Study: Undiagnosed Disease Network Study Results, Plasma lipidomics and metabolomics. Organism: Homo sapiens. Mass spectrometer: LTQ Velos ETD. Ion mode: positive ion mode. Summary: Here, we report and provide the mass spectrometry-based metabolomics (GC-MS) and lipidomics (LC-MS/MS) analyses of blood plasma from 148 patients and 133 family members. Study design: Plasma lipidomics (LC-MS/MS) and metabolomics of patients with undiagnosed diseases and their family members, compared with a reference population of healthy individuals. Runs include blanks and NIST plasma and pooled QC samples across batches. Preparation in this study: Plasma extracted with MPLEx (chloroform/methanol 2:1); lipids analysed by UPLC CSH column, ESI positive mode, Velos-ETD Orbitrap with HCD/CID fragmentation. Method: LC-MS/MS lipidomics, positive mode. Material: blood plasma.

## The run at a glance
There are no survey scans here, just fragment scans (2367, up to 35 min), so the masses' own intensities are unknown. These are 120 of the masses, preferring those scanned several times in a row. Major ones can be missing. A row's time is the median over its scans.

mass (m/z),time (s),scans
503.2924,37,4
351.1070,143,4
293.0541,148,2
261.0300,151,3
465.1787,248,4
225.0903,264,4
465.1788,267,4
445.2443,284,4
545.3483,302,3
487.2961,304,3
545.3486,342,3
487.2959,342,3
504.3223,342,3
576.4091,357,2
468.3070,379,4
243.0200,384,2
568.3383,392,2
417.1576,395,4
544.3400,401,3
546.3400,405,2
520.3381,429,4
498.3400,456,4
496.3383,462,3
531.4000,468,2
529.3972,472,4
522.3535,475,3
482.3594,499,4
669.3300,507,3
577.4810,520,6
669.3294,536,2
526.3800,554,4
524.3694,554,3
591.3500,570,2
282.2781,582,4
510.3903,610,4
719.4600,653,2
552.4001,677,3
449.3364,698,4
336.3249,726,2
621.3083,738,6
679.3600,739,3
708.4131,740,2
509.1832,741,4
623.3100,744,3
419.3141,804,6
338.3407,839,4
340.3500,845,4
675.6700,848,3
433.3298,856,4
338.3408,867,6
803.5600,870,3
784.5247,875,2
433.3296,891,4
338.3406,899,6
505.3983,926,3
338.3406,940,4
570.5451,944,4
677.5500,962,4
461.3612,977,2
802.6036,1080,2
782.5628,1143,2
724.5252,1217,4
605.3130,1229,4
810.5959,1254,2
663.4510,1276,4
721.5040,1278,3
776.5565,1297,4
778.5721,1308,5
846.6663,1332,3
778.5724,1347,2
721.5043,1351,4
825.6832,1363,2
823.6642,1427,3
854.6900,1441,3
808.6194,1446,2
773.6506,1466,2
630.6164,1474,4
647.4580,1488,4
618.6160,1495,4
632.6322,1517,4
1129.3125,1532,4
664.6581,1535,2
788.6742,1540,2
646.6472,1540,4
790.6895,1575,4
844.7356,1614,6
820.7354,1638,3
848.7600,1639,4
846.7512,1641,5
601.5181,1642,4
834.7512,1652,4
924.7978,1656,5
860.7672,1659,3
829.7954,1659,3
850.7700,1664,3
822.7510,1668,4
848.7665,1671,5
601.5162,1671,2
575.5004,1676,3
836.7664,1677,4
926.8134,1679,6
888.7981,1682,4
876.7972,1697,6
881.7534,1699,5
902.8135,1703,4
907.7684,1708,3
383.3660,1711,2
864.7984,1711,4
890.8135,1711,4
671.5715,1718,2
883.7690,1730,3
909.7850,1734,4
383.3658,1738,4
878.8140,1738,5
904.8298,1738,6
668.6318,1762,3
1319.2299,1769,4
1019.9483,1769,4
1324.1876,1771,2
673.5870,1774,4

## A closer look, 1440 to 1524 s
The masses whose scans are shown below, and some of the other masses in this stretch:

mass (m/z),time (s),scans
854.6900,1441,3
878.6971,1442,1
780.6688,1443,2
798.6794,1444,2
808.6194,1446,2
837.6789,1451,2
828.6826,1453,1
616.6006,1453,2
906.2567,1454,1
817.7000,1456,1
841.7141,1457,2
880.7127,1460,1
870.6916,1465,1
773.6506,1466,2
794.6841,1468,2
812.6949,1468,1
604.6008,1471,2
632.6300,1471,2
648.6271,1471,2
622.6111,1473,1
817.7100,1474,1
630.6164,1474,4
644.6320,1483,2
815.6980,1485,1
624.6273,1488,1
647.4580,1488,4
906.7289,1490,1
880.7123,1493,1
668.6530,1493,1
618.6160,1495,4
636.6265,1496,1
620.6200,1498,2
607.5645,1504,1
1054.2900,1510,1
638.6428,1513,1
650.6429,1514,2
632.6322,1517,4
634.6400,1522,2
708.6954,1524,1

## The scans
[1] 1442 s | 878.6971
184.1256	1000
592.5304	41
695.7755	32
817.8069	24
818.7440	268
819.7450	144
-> Tentative composition C52H97NO7P+.

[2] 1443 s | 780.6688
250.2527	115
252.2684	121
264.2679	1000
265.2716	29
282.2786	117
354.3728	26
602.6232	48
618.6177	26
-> C47H90NO7+; most likely C47H91NO8 as [M+H-H2O]+. No structure assigned. Confidence 0.99. Class: Sphingolipids.
Fragment ions: 250.2527: C17H32N+; 252.2684: C17H34N+; 264.2679: C18H34N+; 282.2786: C18H36NO+; 602.6232: C41H80NO+

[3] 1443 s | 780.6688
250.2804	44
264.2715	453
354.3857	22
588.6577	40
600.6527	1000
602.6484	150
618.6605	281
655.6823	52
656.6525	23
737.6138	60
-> C47H90NO7+; most likely C47H91NO8 as [M+H-H2O]+. No structure assigned. This scan alone may not settle the call. Confidence 0.92.

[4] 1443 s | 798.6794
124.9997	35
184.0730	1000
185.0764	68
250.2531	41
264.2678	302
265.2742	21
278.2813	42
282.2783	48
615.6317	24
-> [M+H]+ of HexCer 18:1;O2/23:0, C47H91NO8 (rule-based lipid annotation).
Fragment ions: 250.2531: C17H32N+; 264.2678: C18H34N+; 282.2783: C18H36NO+

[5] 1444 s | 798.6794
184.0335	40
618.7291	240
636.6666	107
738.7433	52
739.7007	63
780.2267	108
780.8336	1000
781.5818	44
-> Composition C47H92NO8+; not identified further. This scan alone may not settle the call. Some main peaks are unassigned, so the spectrum may be mixed.

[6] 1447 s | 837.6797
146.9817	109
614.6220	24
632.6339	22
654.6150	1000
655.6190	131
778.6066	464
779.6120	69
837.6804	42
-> C47H95N2NaO6P+; most likely C47H95N2O6P as [M+Na]+. No structure assigned. Confidence 0.99. Class: Sphingolipids.
Fragment ions: 146.9817: C2H5NaO4P+; 778.6066: C44H86NNaO6P+ (loss of C3H9N); 837.6804: C47H95N2NaO6P+ precursor

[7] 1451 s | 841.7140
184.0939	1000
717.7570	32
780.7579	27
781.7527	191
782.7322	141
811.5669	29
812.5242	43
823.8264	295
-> Tentative composition C49H98N2O6P+. This scan alone may not settle the call.

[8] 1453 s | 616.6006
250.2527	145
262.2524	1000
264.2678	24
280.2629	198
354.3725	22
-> Composition C41H78NO2+; not identified further. Confidence 0.99.
Fragment ions: 250.2527: C17H32N+; 262.2524: C18H32N+; 280.2629: C18H34NO+

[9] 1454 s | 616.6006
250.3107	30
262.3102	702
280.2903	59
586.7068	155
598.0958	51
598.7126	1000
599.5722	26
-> Composition C41H78NO2+; not identified further. This scan alone may not settle the call. Some main peaks are unassigned, so the spectrum may be mixed.

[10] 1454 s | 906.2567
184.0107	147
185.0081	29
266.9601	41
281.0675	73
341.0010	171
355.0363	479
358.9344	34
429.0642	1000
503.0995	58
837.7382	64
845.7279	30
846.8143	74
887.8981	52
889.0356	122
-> Reads as siloxane background ion. This scan alone may not settle the call. Confidence 0.93.

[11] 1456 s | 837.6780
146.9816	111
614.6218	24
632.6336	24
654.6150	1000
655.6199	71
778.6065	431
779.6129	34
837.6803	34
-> Likely the lipid SM 42:1;O2 (C47H95N2O6P, [M+Na]+). Confidence 0.83.
Fragment ions: 146.9816: C2H5NaO4P+; 778.6065: C44H86NNaO6P+ (loss of C3H9N); 837.6803: C47H95N2NaO6P+ precursor

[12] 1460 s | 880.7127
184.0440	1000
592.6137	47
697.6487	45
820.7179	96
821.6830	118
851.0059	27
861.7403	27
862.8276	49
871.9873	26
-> Tentative composition C52H99NO7P+. This scan alone may not settle the call.

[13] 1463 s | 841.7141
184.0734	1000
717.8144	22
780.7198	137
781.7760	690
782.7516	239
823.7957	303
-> Lipid: SM 44:2;O2 (C49H97N2O6P, [M+H]+).
Fragment ions: 184.0734: C5H15NO4P+

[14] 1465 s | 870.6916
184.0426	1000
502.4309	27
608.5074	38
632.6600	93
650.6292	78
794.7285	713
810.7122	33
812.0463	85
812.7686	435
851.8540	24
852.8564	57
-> Tentative composition C50H97NO8P+. This scan alone may not settle the call.

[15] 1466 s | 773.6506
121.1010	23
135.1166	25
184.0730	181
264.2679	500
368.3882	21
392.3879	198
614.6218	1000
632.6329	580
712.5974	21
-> Composition C44H90N2O6P+; not identified further. Confidence 1.00. Class: Organic phosphoric acids and derivatives.
Fragment ions: 184.0730: C5H15NO4P+; 264.2679: C18H34N+; 392.3879: C26H50NO+; 614.6218: C42H80NO+; 632.6329: C42H82NO2+

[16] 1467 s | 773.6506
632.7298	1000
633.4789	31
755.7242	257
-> Tentative composition C44H90N2O6P+. Some main peaks are unassigned, so the spectrum may be mixed.

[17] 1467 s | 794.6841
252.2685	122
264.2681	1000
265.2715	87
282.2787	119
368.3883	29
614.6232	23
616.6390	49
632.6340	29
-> C48H92NO7+; most likely C48H93NO8 as [M+H-H2O]+. No structure assigned. Confidence 0.99. Class: Sphingolipids.
Fragment ions: 252.2685: C17H34N+; 264.2681: C18H34N+; 282.2787: C18H36NO+; 616.6390: C42H82NO+

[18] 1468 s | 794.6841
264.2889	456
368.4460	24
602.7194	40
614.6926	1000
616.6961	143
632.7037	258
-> Tentative composition C48H92NO7+. This scan alone may not settle the call.

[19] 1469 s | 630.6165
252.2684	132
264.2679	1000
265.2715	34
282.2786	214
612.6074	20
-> Composition C42H80NO2+; not identified further. Confidence 1.00. Class: Sphingolipids.
Fragment ions: 252.2684: C17H34N+; 264.2679: C18H34N+; 282.2786: C18H36NO+

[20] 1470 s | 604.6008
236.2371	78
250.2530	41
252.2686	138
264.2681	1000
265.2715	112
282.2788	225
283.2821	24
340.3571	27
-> ceramide; Cer 18:1;O2/22:0; C40H79NO3; [M+H-H2O]+.
Fragment ions: 236.2371: C16H30N+; 250.2530: C17H32N+; 252.2686: C17H34N+; 264.2681: C18H34N+; 282.2788: C18H36NO+

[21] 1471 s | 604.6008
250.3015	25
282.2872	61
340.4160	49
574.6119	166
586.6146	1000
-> Tentative composition C40H78NO2+. This scan alone may not settle the call. Some main peaks are unassigned, so the spectrum may be mixed.

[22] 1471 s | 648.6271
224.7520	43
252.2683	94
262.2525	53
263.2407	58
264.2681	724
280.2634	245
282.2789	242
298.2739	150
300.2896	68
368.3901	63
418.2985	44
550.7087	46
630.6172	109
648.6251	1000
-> The fragments point to ceramide: Cer 18:1;O2/24:1, C42H81NO3, [M+H]+.
Fragment ions: 252.2683: C17H34N+; 262.2525: C18H32N+; 264.2681: C18H34N+; 280.2634: C18H34NO+; 282.2789: C18H36NO+; 298.2739: C18H36NO2+; 300.2896: C18H38NO2+; 630.6172: C42H80NO2+ (loss of H2O); 648.6251: C42H82NO3+ precursor

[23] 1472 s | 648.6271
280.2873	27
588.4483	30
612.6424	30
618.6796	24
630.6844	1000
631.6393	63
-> Composition C42H82NO3+; not identified further. This scan alone may not settle the call.

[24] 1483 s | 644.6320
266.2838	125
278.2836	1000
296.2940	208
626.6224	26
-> Composition C43H82NO2+; not identified further. Confidence 1.00.
Fragment ions: 266.2838: C18H36N+; 278.2836: C19H36N+; 296.2940: C19H38NO+

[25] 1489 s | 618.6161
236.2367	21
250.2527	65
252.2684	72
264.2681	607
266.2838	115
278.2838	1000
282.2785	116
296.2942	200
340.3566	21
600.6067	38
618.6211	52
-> Fragments are those of a ceramide. Mass fits Cer 41:1;O2, C41H81NO3, as [M+H-H2O]+.
Fragment ions: 250.2527: C17H32N+; 252.2684: C17H34N+; 264.2681: C18H34N+; 266.2838: C18H36N+; 278.2838: C19H36N+; 282.2785: C18H36NO+; 296.2942: C19H38NO+; 618.6211: C41H80NO2+ precursor

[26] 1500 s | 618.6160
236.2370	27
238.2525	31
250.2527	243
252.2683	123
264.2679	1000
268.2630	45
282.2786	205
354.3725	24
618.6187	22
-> Composition C41H80NO2+; not identified further. Confidence 1.00. Class: Sphingolipids.
Fragment ions: 250.2527: C17H32N+; 252.2683: C17H34N+; 264.2679: C18H34N+; 268.2630: C17H34NO+; 282.2786: C18H36NO+; 618.6187: C41H80NO2+ precursor

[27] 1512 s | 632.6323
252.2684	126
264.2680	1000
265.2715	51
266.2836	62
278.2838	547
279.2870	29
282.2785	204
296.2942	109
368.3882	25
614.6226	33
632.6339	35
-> Composition C42H82NO2+; not identified further. Confidence 1.00. Class: Sphingolipids.
Fragment ions: 252.2684: C17H34N+; 264.2680: C18H34N+; 266.2836: C18H36N+; 278.2838: C19H36N+; 282.2785: C18H36NO+; 296.2942: C19H38NO+; 632.6339: C42H82NO2+ precursor

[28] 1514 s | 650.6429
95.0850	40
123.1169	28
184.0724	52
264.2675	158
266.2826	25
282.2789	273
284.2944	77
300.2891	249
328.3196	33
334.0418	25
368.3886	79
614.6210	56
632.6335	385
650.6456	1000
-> ceramide; Cer 18:1;O2/24:0; C42H83NO3; [M+H]+. Double-bond positions are not determined.
Fragment ions: 95.0850: C7H11+; 123.1169: C9H15+; 264.2675: C18H34N+; 266.2826: C18H36N+; 282.2789: C18H36NO+; 284.2944: C18H38NO+; 300.2891: C18H38NO2+; 328.3196: C20H42NO2+; 368.3886: C24H50NO+; 614.6210: C42H80NO+ (loss of 2 H2O); 632.6335: C42H82NO2+ (loss of H2O); 650.6456: C42H84NO3+ precursor

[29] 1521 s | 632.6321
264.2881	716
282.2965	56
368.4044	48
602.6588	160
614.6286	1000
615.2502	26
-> Comes out with scan 28, and together they fit one molecule, C42H83NO3, as [M+H]+ there and [M+H-H2O]+ here. From this scan alone: Reads as inorganic or metal-containing ion. Confidence 0.80.

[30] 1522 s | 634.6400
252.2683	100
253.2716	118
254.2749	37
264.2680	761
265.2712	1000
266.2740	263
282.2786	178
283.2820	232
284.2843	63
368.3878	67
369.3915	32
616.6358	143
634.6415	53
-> Tentative composition C42H82NO2+. The selected precursor is its M+2 isotope peak.

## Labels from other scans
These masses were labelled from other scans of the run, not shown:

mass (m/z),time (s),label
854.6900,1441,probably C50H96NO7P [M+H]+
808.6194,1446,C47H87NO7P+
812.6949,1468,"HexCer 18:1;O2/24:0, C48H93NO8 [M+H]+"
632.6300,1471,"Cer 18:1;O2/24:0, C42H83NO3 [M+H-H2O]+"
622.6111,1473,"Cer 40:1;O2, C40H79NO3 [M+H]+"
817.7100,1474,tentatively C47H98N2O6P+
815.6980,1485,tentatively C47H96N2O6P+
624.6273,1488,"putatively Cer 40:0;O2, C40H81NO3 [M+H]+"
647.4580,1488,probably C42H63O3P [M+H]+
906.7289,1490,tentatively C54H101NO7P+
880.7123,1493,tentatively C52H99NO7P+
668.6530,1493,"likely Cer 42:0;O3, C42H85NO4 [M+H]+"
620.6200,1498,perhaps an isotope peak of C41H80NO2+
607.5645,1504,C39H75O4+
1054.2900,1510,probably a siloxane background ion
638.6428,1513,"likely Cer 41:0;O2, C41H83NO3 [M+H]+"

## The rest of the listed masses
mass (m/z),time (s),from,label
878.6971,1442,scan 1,tentatively C52H97NO7P+
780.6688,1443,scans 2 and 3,probably C47H91NO8 [M+H-H2O]+
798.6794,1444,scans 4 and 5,"HexCer 18:1;O2/23:0, C47H91NO8 [M+H]+"
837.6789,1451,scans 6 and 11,"likely SM 42:1;O2, C47H95N2O6P [M+Na]+"
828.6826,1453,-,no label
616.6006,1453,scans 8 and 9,C41H78NO2+
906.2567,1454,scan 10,probably a siloxane background ion
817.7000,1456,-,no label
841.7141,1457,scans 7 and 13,"SM 44:2;O2, C49H97N2O6P [M+H]+"
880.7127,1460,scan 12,tentatively C52H99NO7P+
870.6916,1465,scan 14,tentatively C50H97NO8P+
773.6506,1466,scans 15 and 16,C44H90N2O6P+
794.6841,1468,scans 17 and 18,probably C48H93NO8 [M+H-H2O]+
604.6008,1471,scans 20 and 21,"Cer 18:1;O2/22:0, C40H79NO3 [M+H-H2O]+"
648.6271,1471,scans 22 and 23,"Cer 18:1;O2/24:1, C42H81NO3 [M+H]+"
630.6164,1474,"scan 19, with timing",probably [M+H-H2O]+ of the molecule that gives 648.6271 (Cer 18:1;O2/24:1)
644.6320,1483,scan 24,C43H82NO2+
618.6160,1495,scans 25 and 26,"Cer 41:1;O2, C41H81NO3 [M+H-H2O]+"
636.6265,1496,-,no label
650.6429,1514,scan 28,"Cer 18:1;O2/24:0, C42H83NO3 [M+H]+"
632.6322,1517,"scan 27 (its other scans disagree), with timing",probably [M+H-H2O]+ of the molecule that gives 650.6429 (Cer 18:1;O2/24:0)
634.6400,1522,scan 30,perhaps an isotope peak of C42H82NO2+
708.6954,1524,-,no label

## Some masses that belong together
- At 1471 s, 2 masses probably come from one molecule, Cer 18:1;O2/24:1 (C42H81NO3): 648.6271 [M+H]+ and 630.6164 [M+H-H2O]+.
- At 1514 s, 2 masses probably come from one molecule, Cer 18:1;O2/24:0 (C42H83NO3): 650.6429 [M+H]+ and 632.6322 [M+H-H2O]+.